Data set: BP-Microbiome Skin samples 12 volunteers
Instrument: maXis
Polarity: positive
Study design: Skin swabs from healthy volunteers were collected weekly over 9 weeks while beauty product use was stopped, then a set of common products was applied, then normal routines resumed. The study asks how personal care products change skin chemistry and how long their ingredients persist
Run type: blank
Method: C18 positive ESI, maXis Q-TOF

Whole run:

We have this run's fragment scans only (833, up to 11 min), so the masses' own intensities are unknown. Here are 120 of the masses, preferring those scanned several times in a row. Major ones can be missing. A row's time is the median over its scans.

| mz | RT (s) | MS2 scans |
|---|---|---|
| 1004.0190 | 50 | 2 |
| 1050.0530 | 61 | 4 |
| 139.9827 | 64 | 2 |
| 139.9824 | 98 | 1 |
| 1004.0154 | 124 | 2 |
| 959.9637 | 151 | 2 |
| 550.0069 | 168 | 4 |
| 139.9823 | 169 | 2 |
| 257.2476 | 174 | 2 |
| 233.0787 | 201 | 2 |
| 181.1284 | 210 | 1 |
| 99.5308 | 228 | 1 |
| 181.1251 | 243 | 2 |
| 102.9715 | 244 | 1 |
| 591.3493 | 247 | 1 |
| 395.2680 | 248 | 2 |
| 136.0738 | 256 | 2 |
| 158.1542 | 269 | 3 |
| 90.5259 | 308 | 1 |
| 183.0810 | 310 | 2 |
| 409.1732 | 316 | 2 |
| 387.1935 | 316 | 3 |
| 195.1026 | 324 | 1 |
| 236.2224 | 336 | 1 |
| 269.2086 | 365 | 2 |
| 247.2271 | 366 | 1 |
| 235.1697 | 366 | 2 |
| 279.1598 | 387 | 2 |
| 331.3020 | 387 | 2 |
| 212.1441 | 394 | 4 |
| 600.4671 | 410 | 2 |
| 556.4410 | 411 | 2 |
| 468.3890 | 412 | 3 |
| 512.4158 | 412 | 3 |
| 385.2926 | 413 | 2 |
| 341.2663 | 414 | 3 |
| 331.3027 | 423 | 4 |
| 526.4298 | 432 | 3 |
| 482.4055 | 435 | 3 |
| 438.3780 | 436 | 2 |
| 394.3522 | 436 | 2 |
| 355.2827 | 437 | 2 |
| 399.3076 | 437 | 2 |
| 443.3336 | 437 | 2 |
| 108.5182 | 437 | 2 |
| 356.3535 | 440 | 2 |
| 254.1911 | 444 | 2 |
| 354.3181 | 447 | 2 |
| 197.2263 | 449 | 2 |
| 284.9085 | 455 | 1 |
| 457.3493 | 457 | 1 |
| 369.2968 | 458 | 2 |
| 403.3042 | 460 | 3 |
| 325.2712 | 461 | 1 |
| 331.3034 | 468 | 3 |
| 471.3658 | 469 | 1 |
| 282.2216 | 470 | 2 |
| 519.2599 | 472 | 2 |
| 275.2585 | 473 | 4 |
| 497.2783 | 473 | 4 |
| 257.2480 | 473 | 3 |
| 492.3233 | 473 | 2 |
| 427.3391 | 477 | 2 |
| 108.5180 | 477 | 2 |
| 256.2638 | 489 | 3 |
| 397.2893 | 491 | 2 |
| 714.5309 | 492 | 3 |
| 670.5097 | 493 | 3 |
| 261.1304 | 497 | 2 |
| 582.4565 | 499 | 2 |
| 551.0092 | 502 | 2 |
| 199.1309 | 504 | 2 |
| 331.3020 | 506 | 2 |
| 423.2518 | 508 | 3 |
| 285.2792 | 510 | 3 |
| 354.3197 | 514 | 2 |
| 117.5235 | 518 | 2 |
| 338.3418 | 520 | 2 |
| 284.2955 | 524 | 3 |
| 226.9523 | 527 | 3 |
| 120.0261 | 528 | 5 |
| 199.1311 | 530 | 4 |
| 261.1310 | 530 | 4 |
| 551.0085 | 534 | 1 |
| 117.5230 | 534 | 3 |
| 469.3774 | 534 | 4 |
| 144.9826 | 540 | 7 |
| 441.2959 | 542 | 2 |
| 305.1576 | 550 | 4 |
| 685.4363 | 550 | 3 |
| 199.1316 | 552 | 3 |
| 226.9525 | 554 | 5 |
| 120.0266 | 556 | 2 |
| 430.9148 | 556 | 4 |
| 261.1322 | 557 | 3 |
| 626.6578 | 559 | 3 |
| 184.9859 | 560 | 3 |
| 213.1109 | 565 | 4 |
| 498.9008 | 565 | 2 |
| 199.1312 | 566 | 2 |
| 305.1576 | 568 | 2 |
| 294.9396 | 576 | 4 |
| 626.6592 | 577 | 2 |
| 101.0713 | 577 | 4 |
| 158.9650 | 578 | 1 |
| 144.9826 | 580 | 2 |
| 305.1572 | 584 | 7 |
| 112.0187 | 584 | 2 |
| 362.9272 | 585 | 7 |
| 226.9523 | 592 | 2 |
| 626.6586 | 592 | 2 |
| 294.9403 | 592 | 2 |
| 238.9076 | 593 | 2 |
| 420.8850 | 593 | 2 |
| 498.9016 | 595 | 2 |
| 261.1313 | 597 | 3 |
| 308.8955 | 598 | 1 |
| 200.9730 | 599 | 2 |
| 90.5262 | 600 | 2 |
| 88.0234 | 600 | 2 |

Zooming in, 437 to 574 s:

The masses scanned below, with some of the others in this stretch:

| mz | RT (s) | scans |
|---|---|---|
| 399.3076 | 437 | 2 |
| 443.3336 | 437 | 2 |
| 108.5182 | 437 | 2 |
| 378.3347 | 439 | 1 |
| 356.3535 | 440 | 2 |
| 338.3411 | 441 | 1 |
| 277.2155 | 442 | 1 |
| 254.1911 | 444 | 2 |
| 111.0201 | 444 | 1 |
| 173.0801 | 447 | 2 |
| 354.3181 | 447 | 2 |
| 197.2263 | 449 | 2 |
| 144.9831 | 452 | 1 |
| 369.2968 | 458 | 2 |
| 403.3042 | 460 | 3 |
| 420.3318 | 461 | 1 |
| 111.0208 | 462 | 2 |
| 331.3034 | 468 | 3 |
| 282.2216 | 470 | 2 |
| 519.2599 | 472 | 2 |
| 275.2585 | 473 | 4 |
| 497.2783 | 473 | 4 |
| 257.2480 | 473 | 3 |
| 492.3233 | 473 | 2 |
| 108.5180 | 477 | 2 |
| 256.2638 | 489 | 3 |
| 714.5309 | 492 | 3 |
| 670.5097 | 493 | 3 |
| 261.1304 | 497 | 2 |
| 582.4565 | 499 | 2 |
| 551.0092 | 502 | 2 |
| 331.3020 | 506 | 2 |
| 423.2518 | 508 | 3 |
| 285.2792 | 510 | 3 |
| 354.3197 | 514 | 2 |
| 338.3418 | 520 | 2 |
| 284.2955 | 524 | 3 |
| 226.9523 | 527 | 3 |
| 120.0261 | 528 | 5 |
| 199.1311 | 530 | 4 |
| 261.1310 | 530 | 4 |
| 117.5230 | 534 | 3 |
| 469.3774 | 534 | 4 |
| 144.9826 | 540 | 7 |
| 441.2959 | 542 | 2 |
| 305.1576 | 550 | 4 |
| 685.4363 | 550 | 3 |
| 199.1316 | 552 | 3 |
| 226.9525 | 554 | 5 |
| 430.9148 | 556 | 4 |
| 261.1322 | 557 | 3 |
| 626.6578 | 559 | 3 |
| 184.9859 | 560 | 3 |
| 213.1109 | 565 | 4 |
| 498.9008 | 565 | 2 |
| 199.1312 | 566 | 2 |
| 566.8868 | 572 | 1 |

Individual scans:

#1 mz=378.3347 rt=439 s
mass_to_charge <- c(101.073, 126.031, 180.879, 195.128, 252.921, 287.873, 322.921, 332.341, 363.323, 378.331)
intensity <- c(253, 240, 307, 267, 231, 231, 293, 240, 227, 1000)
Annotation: Best ion formula, uncertain: C22H45NNaO2+. Another ion of the same compound would help confirm this. Much of the strong signal is not assigned to this ion.

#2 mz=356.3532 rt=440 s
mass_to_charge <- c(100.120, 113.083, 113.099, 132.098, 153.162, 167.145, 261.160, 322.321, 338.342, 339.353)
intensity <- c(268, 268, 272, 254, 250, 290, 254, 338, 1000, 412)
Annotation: Best ion formula, uncertain: C22H46NO2+. Much of the strong signal is not assigned to this ion.

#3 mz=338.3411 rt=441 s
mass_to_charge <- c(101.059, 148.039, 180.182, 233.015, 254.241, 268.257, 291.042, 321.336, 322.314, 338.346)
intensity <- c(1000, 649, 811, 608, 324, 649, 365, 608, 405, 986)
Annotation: Best ion formula, uncertain: C22H44NO+. Another ion of the same compound would help confirm this.

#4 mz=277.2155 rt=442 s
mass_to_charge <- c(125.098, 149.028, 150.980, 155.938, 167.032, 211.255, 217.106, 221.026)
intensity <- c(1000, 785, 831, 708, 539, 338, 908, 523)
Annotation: Ion formula C16H30NaO2+; adduct and structure open. Another ion of the same compound would help confirm this. Much of the strong signal is not assigned to this ion.

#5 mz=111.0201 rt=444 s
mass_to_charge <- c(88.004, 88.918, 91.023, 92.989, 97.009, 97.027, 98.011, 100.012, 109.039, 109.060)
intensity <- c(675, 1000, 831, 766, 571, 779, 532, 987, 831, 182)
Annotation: Best ion formula, uncertain: C2H8O3P+. A better scan would help confirm this. Much of the strong signal is not assigned to this ion.

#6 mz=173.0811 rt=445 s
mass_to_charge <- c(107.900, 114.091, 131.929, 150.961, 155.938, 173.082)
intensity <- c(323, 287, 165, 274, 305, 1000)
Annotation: Best ion formula, uncertain: C8H13O4+. Another ion of the same compound would help confirm this. Much of the strong signal is not assigned to this ion.

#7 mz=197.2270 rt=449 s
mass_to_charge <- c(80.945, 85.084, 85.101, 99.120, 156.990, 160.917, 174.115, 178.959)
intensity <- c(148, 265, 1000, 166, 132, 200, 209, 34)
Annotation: Best ion formula, uncertain: C14H29+.

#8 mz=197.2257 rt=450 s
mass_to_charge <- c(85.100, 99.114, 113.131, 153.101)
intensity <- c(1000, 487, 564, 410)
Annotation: Ion formula C14H29+; adduct and structure open. A better scan would help confirm this. Confidence 0.97.
Annotated peaks: 85.100: C6H13+ (C8H16 lost); 113.131: C8H17+ (C6H12 lost)

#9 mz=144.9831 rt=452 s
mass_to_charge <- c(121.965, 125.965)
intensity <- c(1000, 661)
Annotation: Reads as inorganic or metal-containing ion. A better scan would help confirm this. Confidence 0.73.

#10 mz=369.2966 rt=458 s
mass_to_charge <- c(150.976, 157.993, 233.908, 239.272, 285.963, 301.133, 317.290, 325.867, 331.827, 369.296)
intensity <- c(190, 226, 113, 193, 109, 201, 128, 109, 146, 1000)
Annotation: Best ion formula, uncertain: C20H42NaO4+. Another ion of the same compound would help confirm this.

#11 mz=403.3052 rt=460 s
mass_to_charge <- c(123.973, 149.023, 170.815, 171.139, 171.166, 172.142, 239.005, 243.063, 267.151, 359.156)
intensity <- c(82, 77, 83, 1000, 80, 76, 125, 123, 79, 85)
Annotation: Tentatively Triethylene glycol bis(2-ethylhexanoate), CCCCC(CC)C(=O)OCCOCCOCCOC(=O)C(CC)CCCC or a related isomer (C22H42O6, [M+H]+). Confidence 0.51.
Annotated peaks: 171.139: C10H19O2+
Chance of each structure for C22H42O6 [M+H]+: Triethylene glycol bis(2-ethylhexanoate), CCCCC(CC)C(=O)OCCOCCOCCOC(=O)C(CC)CCCC 0.25; none of these 0.75

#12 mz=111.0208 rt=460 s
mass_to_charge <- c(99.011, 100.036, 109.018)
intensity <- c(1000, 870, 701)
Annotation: Best ion formula, uncertain: C2H8O3P+. Much of the strong signal is not assigned to this ion.

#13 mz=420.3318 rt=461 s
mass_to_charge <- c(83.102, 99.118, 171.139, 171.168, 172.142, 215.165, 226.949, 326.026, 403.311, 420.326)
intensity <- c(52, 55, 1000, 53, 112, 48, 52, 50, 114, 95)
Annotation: Comes out with scan 11, and the two masses fit one molecule, C22H42O6, as [M+H]+ there and [M+NH4]+ here. [M+NH4]+ of C22H42O6; best candidate, uncertain: Triethylene glycol bis(2-ethylhexanoate), CCCCC(CC)C(=O)OCCOCCOCCOC(=O)C(CC)CCCC. A better scan would help confirm this. Confidence 0.53.
Annotated peaks: 99.118: C7H15+; 171.139: C10H19O2+; 215.165: C12H23O3+
Chance of each structure for C22H42O6 [M+NH4]+: Triethylene glycol bis(2-ethylhexanoate), CCCCC(CC)C(=O)OCCOCCOCCOC(=O)C(CC)CCCC 0.53; 2-[2-(2-octanoyloxyethoxy)ethoxy]ethyl octanoate, CCCCCCCC(=O)OCCOCCOCCOC(=O)CCCCCCC 0.10; none of these 0.37

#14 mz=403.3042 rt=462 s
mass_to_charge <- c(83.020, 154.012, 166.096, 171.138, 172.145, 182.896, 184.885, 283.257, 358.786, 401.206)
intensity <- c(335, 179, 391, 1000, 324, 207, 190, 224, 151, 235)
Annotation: Ion formula C22H43O6+; adduct and structure open. A better scan would help confirm this. Much of the strong signal is not assigned to this ion.

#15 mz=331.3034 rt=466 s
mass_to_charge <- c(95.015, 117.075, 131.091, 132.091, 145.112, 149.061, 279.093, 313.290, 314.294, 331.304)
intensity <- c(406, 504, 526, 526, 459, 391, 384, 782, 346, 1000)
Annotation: Best ion formula, uncertain: C19H40NO3+. The selected precursor is its M+1 isotope peak.

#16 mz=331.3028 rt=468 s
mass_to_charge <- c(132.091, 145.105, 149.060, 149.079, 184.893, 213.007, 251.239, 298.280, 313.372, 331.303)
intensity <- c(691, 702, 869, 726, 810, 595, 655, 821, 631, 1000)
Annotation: Best ion formula, uncertain: C19H40NO3+. The selected precursor is its M+1 isotope peak.

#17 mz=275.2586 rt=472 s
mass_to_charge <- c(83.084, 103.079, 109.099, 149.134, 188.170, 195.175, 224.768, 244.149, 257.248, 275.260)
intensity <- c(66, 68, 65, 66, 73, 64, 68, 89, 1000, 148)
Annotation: Best ion formula, uncertain: C16H35O3+. Confidence 0.57.
Annotated peaks: 195.175: C13H23O+; 257.248: C16H33O2+ (H2O lost); 275.260: precursor

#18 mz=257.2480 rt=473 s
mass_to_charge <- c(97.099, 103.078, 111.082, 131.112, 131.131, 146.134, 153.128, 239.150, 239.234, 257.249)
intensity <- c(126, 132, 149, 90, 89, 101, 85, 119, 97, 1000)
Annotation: Best ion formula, uncertain: C16H33O2+.

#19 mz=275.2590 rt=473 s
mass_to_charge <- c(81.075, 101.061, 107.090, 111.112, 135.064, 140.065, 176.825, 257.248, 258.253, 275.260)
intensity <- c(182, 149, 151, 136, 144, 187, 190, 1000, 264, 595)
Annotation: Best ion formula, uncertain: C16H35O3+. A better scan would help confirm this.

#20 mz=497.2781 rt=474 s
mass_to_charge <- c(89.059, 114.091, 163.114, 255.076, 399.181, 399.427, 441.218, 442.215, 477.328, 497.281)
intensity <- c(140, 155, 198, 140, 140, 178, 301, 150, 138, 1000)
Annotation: Losses from the precursor: C4H8 to 441.218.

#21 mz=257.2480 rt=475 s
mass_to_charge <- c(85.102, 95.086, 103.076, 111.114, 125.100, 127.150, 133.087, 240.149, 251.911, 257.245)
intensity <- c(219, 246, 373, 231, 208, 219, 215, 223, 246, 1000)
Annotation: Best ion formula, uncertain: C16H33O2+. Much of the strong signal is not assigned to this ion.

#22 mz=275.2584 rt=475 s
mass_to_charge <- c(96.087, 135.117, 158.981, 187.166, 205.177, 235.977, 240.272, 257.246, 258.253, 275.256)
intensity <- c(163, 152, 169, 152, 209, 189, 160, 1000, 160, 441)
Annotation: Likely formula C16H34O3 ([M+H]+, ion C16H35O3+). A better scan would help confirm this. Confidence 0.80.
Annotated peaks: 135.117: C10H15+; 257.246: C16H33O2+ (H2O lost); 275.256: precursor

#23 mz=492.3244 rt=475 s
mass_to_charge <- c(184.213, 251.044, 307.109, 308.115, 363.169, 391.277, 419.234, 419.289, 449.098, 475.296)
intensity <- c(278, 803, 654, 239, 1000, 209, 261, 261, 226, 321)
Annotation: Best ion formula, uncertain: C28H47NO4P+. The call may need more than this one scan. Confidence 0.57.
Annotated peaks: 251.044: C12H12O4P+; 307.109: C16H20O4P+ (C12H27N lost); 363.169: C20H28O4P+ (C8H19N lost); 419.234: C24H36O4P+ (C4H11N lost); 475.296: C28H44O4P+ (NH3 lost)
Chance of each structure for C28H43O4P [M+NH4]+: bis(2,4-ditert-butylphenyl) hydrogen phosphate, CC(C)(C)c1ccc(OP(=O)(O)Oc2ccc(C(C)(C)C)cc2C(C)(C)C)c(C(C)(C)C)c1 0.19; bis(2,6-ditert-butylphenyl) hydrogen phosphate, CC(C)(C)c1cccc(C(C)(C)C)c1OP(=O)(O)Oc1c(C(C)(C)C)cccc1C(C)(C)C 0.05; none of these 0.76

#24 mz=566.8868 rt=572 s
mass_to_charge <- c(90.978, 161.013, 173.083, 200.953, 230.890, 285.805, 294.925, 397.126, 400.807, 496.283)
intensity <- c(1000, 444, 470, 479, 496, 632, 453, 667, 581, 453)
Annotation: Not annotated.

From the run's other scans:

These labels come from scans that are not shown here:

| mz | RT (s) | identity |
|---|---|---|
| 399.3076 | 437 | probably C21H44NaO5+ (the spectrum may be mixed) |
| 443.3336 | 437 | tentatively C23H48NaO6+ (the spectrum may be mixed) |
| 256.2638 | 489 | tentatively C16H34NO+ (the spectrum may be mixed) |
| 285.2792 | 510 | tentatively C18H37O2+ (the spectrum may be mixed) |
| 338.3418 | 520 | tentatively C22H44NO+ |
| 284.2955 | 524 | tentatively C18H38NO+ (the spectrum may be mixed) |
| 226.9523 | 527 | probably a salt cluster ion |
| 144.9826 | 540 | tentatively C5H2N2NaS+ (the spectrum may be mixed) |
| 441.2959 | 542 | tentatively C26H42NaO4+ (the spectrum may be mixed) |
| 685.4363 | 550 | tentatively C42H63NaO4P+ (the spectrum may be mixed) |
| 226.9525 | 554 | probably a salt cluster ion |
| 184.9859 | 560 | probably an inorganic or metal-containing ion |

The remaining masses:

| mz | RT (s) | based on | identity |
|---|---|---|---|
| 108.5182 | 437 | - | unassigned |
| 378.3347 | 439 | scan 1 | tentatively C22H45NNaO2+ (the spectrum may be mixed) |
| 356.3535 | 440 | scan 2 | tentatively C22H46NO2+ (the spectrum may be mixed) |
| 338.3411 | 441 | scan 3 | tentatively C22H44NO+ |
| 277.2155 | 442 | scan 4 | probably C16H30NaO2+ (the spectrum may be mixed) |
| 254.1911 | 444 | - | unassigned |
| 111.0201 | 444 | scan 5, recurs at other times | tentatively C2H8O3P+ (the spectrum may be mixed) (perhaps background, or a peak's tail) |
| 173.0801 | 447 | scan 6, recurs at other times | tentatively C8H13O4+ (the spectrum may be mixed) (perhaps background, or a peak's tail) |
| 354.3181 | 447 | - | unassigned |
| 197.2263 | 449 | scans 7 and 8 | tentatively C14H29+ |
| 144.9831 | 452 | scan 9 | probably an inorganic or metal-containing ion |
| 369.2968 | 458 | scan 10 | tentatively C20H42NaO4+ |
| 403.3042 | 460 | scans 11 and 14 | tentatively Triethylene glycol bis(2-ethylhexanoate) or an isomer, C22H42O6 [M+H]+, usually a lab contaminant |
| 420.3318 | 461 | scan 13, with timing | probably [M+NH4]+ of the molecule that gives 403.3042 (tentatively Triethylene glycol bis(2-ethylhexanoate) or an isomer), usually a lab contaminant |
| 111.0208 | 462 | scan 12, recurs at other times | tentatively C2H8O3P+ (the spectrum may be mixed) (perhaps background, or a peak's tail) |
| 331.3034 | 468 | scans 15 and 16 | perhaps an isotope peak of C19H40NO3+ |
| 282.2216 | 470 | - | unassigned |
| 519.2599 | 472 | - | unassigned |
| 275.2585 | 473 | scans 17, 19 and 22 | probably C16H34O3 [M+H]+ |
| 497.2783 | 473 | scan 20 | unassigned |
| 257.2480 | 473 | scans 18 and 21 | tentatively C16H33O2+ |
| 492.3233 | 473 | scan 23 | tentatively C28H47NO4P+ |
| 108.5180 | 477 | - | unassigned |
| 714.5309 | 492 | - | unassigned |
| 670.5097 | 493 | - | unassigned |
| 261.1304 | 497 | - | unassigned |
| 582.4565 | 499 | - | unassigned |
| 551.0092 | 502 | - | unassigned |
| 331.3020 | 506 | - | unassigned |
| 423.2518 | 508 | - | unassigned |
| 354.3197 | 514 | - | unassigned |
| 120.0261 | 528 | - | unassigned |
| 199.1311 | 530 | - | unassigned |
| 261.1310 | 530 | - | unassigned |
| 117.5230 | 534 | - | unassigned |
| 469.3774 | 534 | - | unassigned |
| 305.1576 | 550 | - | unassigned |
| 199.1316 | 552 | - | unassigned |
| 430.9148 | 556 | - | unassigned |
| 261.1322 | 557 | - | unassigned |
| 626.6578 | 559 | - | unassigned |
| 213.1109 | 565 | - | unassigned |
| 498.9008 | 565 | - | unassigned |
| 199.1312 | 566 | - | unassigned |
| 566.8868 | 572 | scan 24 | unassigned |

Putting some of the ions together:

- At 460 s, 2 masses probably come from one molecule, tentatively Triethylene glycol bis(2-ethylhexanoate) or an isomer (C22H42O6), usually a lab contaminant: 403.3042 [M+H]+ and 420.3318 [M+NH4]+.